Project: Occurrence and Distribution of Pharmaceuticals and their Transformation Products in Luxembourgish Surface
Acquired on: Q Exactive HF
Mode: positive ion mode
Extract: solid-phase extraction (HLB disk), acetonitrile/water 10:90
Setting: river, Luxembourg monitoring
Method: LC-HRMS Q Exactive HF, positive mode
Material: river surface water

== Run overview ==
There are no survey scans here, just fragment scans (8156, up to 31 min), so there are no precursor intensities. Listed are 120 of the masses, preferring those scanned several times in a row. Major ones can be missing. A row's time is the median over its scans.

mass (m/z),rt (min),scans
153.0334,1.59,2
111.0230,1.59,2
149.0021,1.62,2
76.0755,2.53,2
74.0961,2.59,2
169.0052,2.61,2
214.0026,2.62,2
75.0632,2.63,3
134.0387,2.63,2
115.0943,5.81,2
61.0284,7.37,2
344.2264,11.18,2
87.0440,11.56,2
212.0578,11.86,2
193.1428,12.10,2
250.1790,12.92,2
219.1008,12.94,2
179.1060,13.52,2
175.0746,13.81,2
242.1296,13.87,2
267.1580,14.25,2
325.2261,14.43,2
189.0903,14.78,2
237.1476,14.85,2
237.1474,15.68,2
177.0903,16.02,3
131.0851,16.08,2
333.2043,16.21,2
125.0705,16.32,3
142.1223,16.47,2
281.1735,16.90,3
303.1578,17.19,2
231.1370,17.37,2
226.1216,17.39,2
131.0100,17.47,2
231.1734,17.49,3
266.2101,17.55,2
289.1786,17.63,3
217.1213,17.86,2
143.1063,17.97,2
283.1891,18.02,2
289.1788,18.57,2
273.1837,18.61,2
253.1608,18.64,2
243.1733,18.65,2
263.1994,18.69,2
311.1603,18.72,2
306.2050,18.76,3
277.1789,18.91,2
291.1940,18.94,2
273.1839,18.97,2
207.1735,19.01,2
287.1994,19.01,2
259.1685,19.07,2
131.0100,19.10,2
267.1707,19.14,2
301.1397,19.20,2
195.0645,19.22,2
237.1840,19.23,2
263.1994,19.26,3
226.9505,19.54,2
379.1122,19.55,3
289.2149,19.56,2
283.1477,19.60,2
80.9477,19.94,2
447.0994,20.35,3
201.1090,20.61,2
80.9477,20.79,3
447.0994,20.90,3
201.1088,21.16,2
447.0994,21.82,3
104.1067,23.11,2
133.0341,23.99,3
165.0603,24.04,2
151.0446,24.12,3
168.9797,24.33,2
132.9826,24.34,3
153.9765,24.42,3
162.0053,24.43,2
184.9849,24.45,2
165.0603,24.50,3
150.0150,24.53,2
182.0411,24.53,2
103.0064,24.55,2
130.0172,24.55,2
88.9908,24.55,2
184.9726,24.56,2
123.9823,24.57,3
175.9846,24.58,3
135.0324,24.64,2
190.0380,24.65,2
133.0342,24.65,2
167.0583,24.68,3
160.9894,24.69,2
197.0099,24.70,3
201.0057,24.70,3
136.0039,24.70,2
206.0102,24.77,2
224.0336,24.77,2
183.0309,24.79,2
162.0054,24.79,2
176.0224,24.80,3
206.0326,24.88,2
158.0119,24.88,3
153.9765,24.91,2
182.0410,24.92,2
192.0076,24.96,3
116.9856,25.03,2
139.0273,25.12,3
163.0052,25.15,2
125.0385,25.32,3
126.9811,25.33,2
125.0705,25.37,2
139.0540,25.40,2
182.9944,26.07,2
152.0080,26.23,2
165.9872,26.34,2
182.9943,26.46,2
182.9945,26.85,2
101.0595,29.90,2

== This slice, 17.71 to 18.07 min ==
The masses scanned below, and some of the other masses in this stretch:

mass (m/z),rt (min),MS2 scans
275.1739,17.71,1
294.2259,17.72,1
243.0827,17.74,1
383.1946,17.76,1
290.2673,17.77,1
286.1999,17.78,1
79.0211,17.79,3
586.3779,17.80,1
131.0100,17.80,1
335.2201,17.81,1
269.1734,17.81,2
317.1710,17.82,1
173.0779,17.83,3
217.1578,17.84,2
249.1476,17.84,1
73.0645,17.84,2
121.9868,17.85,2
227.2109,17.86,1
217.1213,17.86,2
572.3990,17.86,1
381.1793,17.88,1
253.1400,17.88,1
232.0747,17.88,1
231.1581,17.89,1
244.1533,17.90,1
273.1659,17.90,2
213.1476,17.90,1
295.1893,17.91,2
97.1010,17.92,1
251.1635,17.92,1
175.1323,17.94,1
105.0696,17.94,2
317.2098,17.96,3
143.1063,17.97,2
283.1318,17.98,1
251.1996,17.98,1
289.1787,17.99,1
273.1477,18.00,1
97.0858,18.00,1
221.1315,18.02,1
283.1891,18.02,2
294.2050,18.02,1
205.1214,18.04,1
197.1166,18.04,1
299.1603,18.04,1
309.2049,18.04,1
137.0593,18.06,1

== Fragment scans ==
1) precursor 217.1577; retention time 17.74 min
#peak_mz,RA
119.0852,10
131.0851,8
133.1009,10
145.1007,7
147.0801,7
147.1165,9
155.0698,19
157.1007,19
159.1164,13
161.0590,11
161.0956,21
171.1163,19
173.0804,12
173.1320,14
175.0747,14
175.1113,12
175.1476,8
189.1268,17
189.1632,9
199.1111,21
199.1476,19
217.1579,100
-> The ion is C15H21O+. (p = 1.00).
Assigned peaks: 119.0852 C9H11+ (loss of C6H10O) | 131.0851 C10H11+ (loss of C5H10O) | 133.1009 C10H13+ (loss of C5H8O) | 145.1007 C11H13+ (loss of C4H8O) | 147.0801 C10H11O+ (loss of C5H10) | 147.1165 C11H15+ (loss of C4H6O) | 157.1007 C12H13+ (loss of C3H8O) | 159.1164 C12H15+ (loss of C3H6O) | 161.0956 C11H13O+ (loss of C4H8) | 171.1163 C13H15+ (loss of C2H6O) | 173.1320 C13H17+ (loss of C2H4O) | 175.1113 C12H15O+ (loss of C3H6) | 175.1476 C13H19+ (loss of C2H2O) | 189.1268 C13H17O+ (loss of C2H4) | 189.1632 C14H21+ (loss of CO) | 199.1476 C15H19+ (loss of H2O) | 217.1579 C15H21O+ precursor

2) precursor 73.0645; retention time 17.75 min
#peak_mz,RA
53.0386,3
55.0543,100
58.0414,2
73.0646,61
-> Likely formula C4H8O ([M+H]+, ion C4H9O+). (p = 0.95). Likely class: Organooxygen compounds.
Assigned peaks: 55.0543 C4H7+ (loss of H2O) | 73.0646 C4H9O+ precursor
Structure candidates for C4H8O [M+H]+, most likely first: Butanone, CCC(C)=O (0.47) | 2-methylpropanal, CC(C)C=O (0.11) | not listed (0.42)

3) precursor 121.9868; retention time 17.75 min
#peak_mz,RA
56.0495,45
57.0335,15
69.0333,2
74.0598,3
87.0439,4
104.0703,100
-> Likely inorganic or metal-containing ion. A better scan would help confirm this. (p = 0.78)

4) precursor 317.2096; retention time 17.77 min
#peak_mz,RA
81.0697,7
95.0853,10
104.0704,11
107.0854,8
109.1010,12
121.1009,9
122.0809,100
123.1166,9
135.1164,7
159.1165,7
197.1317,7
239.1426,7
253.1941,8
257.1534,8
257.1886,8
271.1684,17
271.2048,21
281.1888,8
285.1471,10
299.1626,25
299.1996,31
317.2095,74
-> Best ion formula, uncertain: C20H29O3+.

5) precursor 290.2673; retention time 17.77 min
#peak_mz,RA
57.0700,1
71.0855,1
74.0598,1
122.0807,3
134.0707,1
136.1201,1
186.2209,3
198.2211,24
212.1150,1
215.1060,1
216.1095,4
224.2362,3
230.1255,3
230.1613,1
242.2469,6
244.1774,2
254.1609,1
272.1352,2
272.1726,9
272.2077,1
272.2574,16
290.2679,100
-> Tentatively 2-(dodecylamino)-2-(hydroxymethyl)propane-1,3-diol, CCCCCCCCCCCCNC(CO)(CO)CO or a related isomer (C16H35NO3, [M+H]+). (p = 0.59).
Assigned peaks: 57.0700 C4H9+ | 71.0855 C5H11+ | 74.0598 C3H8NO+ | 122.0807 C4H12NO3+ (loss of C12H24) | 186.2209 C12H28N+ (loss of C4H8O3) | 198.2211 C13H28N+ (loss of C3H8O3) | 224.2362 C15H30N+ | 242.2469 C15H32NO+ (loss of CH4O2) | 272.2574 C16H34NO2+ (loss of H2O) | 290.2679 C16H36NO3+ precursor

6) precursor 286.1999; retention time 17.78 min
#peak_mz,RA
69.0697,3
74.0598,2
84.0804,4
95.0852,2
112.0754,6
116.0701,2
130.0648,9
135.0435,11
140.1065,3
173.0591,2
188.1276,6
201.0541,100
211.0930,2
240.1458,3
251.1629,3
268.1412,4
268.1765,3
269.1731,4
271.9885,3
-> Fragments with one fitting formula: 112.0754 C6H10NO+.

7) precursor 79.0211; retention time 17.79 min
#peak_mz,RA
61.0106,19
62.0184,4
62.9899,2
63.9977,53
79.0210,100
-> Best structure, with high confidence: Dimethyl sulfoxide, C[S+](C)[O-] (C2H6OS, [M+H]+). (p = 0.90).
Assigned peaks: 61.0106 C2H5S+ (loss of H2O) | 79.0210 C2H7OS+ precursor
Structure candidates for C2H6OS [M+H]+, most likely first: Dimethyl sulfoxide, C[S+](C)[O-] (0.90) | not listed (0.10)

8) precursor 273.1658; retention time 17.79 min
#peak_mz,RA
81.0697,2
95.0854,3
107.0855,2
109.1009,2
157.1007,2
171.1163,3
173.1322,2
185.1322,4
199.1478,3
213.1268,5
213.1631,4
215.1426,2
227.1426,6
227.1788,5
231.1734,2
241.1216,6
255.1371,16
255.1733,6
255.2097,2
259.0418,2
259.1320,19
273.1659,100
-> Fragments with one fitting formula: 173.1322 C13H17+, 171.1163 C13H15+, 157.1007 C12H13+, 109.1009 C8H13+, 107.0855 C8H11+, 95.0854 C7H11+, 81.0697 C6H9+.

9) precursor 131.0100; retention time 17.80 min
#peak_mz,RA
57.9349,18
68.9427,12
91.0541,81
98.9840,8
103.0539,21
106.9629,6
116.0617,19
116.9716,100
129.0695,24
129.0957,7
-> Likely inorganic or metal-containing ion. A better scan would help confirm this. (p = 0.78)

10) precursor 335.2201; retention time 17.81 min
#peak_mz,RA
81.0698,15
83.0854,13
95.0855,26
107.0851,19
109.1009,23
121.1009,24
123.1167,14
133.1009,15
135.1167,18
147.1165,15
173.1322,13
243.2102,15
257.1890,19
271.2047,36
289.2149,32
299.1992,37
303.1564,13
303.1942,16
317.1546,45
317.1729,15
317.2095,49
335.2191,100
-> The ion is C20H31O4+. (p = 0.99).
Assigned peaks: 81.0698 C6H9+ | 83.0854 C6H11+ | 95.0855 C7H11+ | 107.0851 C8H11+ | 109.1009 C8H13+ | 121.1009 C9H13+ | 123.1167 C9H15+ | 133.1009 C10H13+ | 135.1167 C10H15+ | 147.1165 C11H15+ (loss of C9H16O4) | 173.1322 C13H17+ (loss of C7H14O4) | 243.2102 C18H27+ (loss of C2H4O4) | 257.1890 C18H25O+ (loss of C2H6O3) | 271.2047 C19H27O+ (loss of CH2O2 + H2O) | 289.2149 C19H29O2+ (loss of CH2O2) | 299.1992 C20H27O2+ (loss of 2 H2O) | 303.1942 C19H27O3+ (loss of CH4O) | 317.2095 C20H29O3+ (loss of H2O) | 335.2191 C20H31O4+ precursor

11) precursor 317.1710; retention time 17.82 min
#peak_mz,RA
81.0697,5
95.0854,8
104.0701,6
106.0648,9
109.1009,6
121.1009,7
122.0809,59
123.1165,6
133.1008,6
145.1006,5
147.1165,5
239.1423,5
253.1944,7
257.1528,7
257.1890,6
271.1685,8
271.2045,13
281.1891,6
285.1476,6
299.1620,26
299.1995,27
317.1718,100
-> Best ion formula, uncertain: C17H26NaO4+. A better scan would help confirm this.

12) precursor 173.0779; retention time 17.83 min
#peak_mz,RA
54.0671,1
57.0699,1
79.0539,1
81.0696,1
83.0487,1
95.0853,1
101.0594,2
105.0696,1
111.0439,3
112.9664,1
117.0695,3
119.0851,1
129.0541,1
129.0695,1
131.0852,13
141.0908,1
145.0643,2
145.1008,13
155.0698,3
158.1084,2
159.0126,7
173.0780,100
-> Best ion formula, uncertain: C6H14NaO4+. This ion alone may not settle the call.

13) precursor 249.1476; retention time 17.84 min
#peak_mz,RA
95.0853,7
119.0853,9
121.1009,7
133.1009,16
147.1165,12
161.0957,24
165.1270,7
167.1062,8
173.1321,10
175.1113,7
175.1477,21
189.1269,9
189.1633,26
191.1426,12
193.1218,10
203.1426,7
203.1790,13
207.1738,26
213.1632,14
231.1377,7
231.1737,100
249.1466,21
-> Likely formula C15H20O3 ([M+H]+, ion C15H21O3+).

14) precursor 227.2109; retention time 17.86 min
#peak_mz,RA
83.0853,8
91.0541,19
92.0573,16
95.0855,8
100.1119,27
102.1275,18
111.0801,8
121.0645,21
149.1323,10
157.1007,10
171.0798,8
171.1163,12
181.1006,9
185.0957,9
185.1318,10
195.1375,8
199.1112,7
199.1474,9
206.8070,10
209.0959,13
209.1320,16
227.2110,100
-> The ion is C13H27N2O+. A better scan would help confirm this.

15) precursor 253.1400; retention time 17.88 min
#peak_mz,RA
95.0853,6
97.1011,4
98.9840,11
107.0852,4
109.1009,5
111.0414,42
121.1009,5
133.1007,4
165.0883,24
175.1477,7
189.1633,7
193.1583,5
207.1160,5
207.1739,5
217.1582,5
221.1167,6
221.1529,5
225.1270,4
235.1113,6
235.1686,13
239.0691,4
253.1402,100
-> Likely formula C12H22O4 ([M+Na]+, ion C12H22NaO4+). (p = 0.75).
Assigned peaks: 95.0853 C7H11+ (loss of C5H11NaO4) | 97.1011 C7H13+ (loss of C5H9NaO4) | 107.0852 C8H11+ | 109.1009 C8H13+ (loss of C4H9NaO4) | 111.0414 C4H8NaO2+ (loss of C8H14O2) | 121.1009 C9H13+ | 133.1007 C10H13+ | 165.0883 C8H14NaO2+ (loss of C4H8O2) | 253.1402 C12H22NaO4+ precursor
Structure candidates for C12H22O4 [M+Na]+, most likely first: 3-butanoyloxyoctanoic acid, CCCCCC(CC(=O)O)OC(=O)CCC (0.43) | not listed (0.57)

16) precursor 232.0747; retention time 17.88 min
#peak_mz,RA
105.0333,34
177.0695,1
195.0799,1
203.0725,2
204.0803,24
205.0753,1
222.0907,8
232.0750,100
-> Likely 2-Cyano-3,3-diphenylacrylic acid, N#CC(C(=O)O)=C(c1ccccc1)c1ccccc1 (C16H11NO2, [M+H-H2O]+). (p = 0.80). Likely class: Benzene and substituted derivatives.
Assigned peaks: 105.0333 C7H5O+ (loss of C9H5N) | 177.0695 C14H9+ (loss of C2HNO) | 204.0803 C15H10N+ (loss of CO) | 232.0750 C16H10NO+ precursor
Structure candidates for C16H11NO2 [M+H-H2O]+, most likely first: 2-Cyano-3,3-diphenylacrylic acid, N#CC(C(=O)O)=C(c1ccccc1)c1ccccc1 (0.80) | not listed (0.20)

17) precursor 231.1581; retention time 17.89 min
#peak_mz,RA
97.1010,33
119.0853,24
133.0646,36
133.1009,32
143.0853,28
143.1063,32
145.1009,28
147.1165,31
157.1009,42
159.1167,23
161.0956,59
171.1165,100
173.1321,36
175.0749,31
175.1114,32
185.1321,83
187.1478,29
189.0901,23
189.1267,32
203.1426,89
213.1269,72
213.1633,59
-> Comes out with scan 15, and the two masses fit one molecule, C12H22O4, as [M+Na]+ there and [M+H]+ here. That would make the ion C12H23O4+.

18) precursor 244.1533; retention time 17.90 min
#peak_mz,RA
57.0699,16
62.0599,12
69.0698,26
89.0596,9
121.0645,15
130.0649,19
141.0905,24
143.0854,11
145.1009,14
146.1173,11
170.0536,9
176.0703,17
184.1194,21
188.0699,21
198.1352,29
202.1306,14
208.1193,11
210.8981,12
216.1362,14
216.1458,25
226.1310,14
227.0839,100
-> The ion is C12H22NO4+. A better scan would help confirm this.

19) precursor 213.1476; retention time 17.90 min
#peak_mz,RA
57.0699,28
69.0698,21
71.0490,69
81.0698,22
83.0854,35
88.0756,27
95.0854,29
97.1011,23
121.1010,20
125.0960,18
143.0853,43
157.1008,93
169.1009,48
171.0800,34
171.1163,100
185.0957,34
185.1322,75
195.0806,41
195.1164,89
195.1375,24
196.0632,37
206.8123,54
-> Best ion formula, uncertain: C12H21O3+.

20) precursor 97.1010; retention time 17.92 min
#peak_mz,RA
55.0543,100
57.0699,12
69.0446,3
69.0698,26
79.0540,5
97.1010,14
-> Best ion formula, uncertain: C7H13+. Possibly formed in the source. (p = 0.84).
Assigned peaks: 55.0543 C4H7+ (loss of C3H6) | 57.0699 C4H9+ (loss of C3H4) | 69.0698 C5H9+ (loss of C2H4) | 97.1010 C7H13+ precursor

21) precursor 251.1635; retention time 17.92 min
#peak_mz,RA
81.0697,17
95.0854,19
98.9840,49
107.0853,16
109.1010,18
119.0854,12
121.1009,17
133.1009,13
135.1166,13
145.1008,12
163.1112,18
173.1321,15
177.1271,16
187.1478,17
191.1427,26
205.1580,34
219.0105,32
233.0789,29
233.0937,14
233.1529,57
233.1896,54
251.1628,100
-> Likely formula C15H22O3 ([M+H]+, ion C15H23O3+). (p = 0.92).
Assigned peaks: 81.0697 C6H9+ (loss of C9H14O3) | 95.0854 C7H11+ (loss of C8H12O3) | 107.0853 C8H11+ (loss of C7H12O3) | 109.1010 C8H13+ (loss of C7H10O3) | 119.0854 C9H11+ (loss of C6H12O3) | 121.1009 C9H13+ (loss of C6H10O3) | 133.1009 C10H13+ (loss of C5H10O3) | 135.1166 C10H15+ (loss of C5H8O3) | 145.1008 C11H13+ (loss of C4H10O3) | 163.1112 C11H15O+ (loss of C4H8O2) | 173.1321 C13H17+ (loss of C2H6O3) | 177.1271 C12H17O+ (loss of C3H6O2) | 187.1478 C14H19+ (loss of CH2O2 + H2O) | 191.1427 C13H19O+ (loss of C2H4O2) | 205.1580 C14H21O+ (loss of CH2O2) | 233.1529 C15H21O2+ (loss of H2O) | 251.1628 C15H23O3+ precursor

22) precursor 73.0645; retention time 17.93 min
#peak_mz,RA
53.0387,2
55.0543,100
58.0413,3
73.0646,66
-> Likely formula C4H8O ([M+H]+, ion C4H9O+). (p = 0.95). Likely class: Organooxygen compounds.
Assigned peaks: 55.0543 C4H7+ (loss of H2O) | 73.0646 C4H9O+ precursor
Structure candidates for C4H8O [M+H]+, most likely first: Butanone, CCC(C)=O (0.47) | 2-methylpropanal, CC(C)C=O (0.11) | not listed (0.42)

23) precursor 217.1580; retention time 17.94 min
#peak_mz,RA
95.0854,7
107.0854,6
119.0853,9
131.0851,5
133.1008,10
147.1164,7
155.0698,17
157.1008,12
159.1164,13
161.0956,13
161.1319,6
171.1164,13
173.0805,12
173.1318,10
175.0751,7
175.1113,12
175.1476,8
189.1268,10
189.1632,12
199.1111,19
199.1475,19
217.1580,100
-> The ion is C15H21O+. (p = 1.00).
Assigned peaks: 95.0854 C7H11+ (loss of C8H10O) | 107.0854 C8H11+ (loss of C7H10O) | 119.0853 C9H11+ (loss of C6H10O) | 131.0851 C10H11+ (loss of C5H10O) | 133.1008 C10H13+ (loss of C5H8O) | 147.1164 C11H15+ (loss of C4H6O) | 157.1008 C12H13+ (loss of C3H8O) | 159.1164 C12H15+ (loss of C3H6O) | 161.0956 C11H13O+ (loss of C4H8) | 161.1319 C12H17+ (loss of C3H4O) | 171.1164 C13H15+ (loss of C2H6O) | 173.1318 C13H17+ (loss of C2H4O) | 175.1113 C12H15O+ (loss of C3H6) | 175.1476 C13H19+ (loss of C2H2O) | 189.1268 C13H17O+ (loss of C2H4) | 189.1632 C14H21+ (loss of CO) | 199.1475 C15H19+ (loss of H2O) | 217.1580 C15H21O+ precursor

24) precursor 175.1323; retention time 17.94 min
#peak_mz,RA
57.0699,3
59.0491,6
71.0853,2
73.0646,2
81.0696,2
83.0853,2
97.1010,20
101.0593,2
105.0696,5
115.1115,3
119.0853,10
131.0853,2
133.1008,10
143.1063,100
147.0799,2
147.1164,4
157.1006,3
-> Likely formula C9H18O3 ([M+H]+, ion C9H19O3+). (p = 0.98).
Assigned peaks: 59.0491 C3H7O+ (loss of C6H12O2) | 97.1010 C7H13+ (loss of C2H6O3) | 105.0696 C8H9+ | 143.1063 C8H15O2+ (loss of CH4O)

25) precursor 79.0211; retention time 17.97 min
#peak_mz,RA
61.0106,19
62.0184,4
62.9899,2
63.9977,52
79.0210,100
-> Best structure, with high confidence: Dimethyl sulfoxide, C[S+](C)[O-] (C2H6OS, [M+H]+). (p = 0.90).
Assigned peaks: 61.0106 C2H5S+ (loss of H2O) | 79.0210 C2H7OS+ precursor
Structure candidates for C2H6OS [M+H]+, most likely first: Dimethyl sulfoxide, C[S+](C)[O-] (0.90) | not listed (0.10)

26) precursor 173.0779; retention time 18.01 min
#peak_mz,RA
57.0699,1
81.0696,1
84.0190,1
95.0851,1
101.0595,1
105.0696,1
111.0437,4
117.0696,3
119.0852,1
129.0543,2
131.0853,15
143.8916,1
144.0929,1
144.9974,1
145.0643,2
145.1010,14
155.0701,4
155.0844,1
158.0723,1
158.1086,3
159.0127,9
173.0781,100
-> Best ion formula, uncertain: C6H14NaO4+. This ion alone may not settle the call.

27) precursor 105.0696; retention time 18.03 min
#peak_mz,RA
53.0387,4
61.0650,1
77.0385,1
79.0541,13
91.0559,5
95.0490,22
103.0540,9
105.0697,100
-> The ion is C8H9+.

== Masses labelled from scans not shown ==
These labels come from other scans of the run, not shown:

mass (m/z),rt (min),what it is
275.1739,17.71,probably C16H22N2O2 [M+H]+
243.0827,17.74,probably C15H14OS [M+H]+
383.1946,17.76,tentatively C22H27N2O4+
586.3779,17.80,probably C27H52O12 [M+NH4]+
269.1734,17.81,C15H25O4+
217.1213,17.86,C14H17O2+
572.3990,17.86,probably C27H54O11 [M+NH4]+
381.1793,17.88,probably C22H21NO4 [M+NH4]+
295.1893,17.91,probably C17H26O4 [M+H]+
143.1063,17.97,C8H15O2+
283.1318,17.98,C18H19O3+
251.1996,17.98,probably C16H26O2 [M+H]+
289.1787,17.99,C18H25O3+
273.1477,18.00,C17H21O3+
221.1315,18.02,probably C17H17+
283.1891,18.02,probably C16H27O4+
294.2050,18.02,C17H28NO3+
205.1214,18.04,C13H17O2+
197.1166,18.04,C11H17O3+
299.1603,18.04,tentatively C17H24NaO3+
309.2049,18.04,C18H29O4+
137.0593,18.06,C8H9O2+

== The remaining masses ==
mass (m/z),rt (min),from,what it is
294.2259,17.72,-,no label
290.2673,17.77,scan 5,"tentatively 2-(dodecylamino)-2-(hydroxymethyl)propane-1,3-diol or an isomer, C16H35NO3 [M+H]+, usually a lab contaminant"
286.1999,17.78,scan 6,no label
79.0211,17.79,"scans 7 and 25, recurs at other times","Dimethyl sulfoxide, C2H6OS [M+H]+, usually a lab contaminant (perhaps background, or a peak's tail)"
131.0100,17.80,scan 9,probably an inorganic or metal-containing ion
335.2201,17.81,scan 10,C20H31O4+
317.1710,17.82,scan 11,tentatively C17H26NaO4+
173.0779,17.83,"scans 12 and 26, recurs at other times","tentatively C6H14NaO4+ (perhaps background, or a peak's tail)"
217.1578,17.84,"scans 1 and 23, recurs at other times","C15H21O+ (perhaps background, or a peak's tail)"
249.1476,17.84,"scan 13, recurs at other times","probably C15H20O3 [M+H]+ (perhaps background, or a peak's tail)"
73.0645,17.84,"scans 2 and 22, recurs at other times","probably C4H8O [M+H]+ (perhaps background, or a peak's tail)"
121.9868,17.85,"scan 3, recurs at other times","probably an inorganic or metal-containing ion (perhaps background, or a peak's tail)"
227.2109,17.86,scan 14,probably C13H27N2O+
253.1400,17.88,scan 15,probably C12H22O4 [M+Na]+
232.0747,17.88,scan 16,"likely 2-Cyano-3,3-diphenylacrylic acid, C16H11NO2 [M+H-H2O]+"
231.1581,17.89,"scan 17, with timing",probably [M+H]+ of the molecule that gives 253.1400 (C12H22O4)
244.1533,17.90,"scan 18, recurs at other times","probably C12H22NO4+ (perhaps background, or a peak's tail)"
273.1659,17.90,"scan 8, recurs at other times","no label (perhaps background, or a peak's tail)"
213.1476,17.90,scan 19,tentatively C12H21O3+
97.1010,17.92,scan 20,tentatively C7H13+
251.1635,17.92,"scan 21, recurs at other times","probably C15H22O3 [M+H]+ (perhaps background, or a peak's tail)"
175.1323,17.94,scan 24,probably C9H18O3 [M+H]+
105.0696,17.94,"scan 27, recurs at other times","probably C8H9+ (perhaps background, or a peak's tail)"
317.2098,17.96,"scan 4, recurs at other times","tentatively C20H29O3+ (perhaps background, or a peak's tail)"
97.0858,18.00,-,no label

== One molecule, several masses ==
- At 17.88 min, 2 masses probably come from one molecule, C12H22O4: 253.1400 [M+Na]+ and 231.1581 [M+H]+.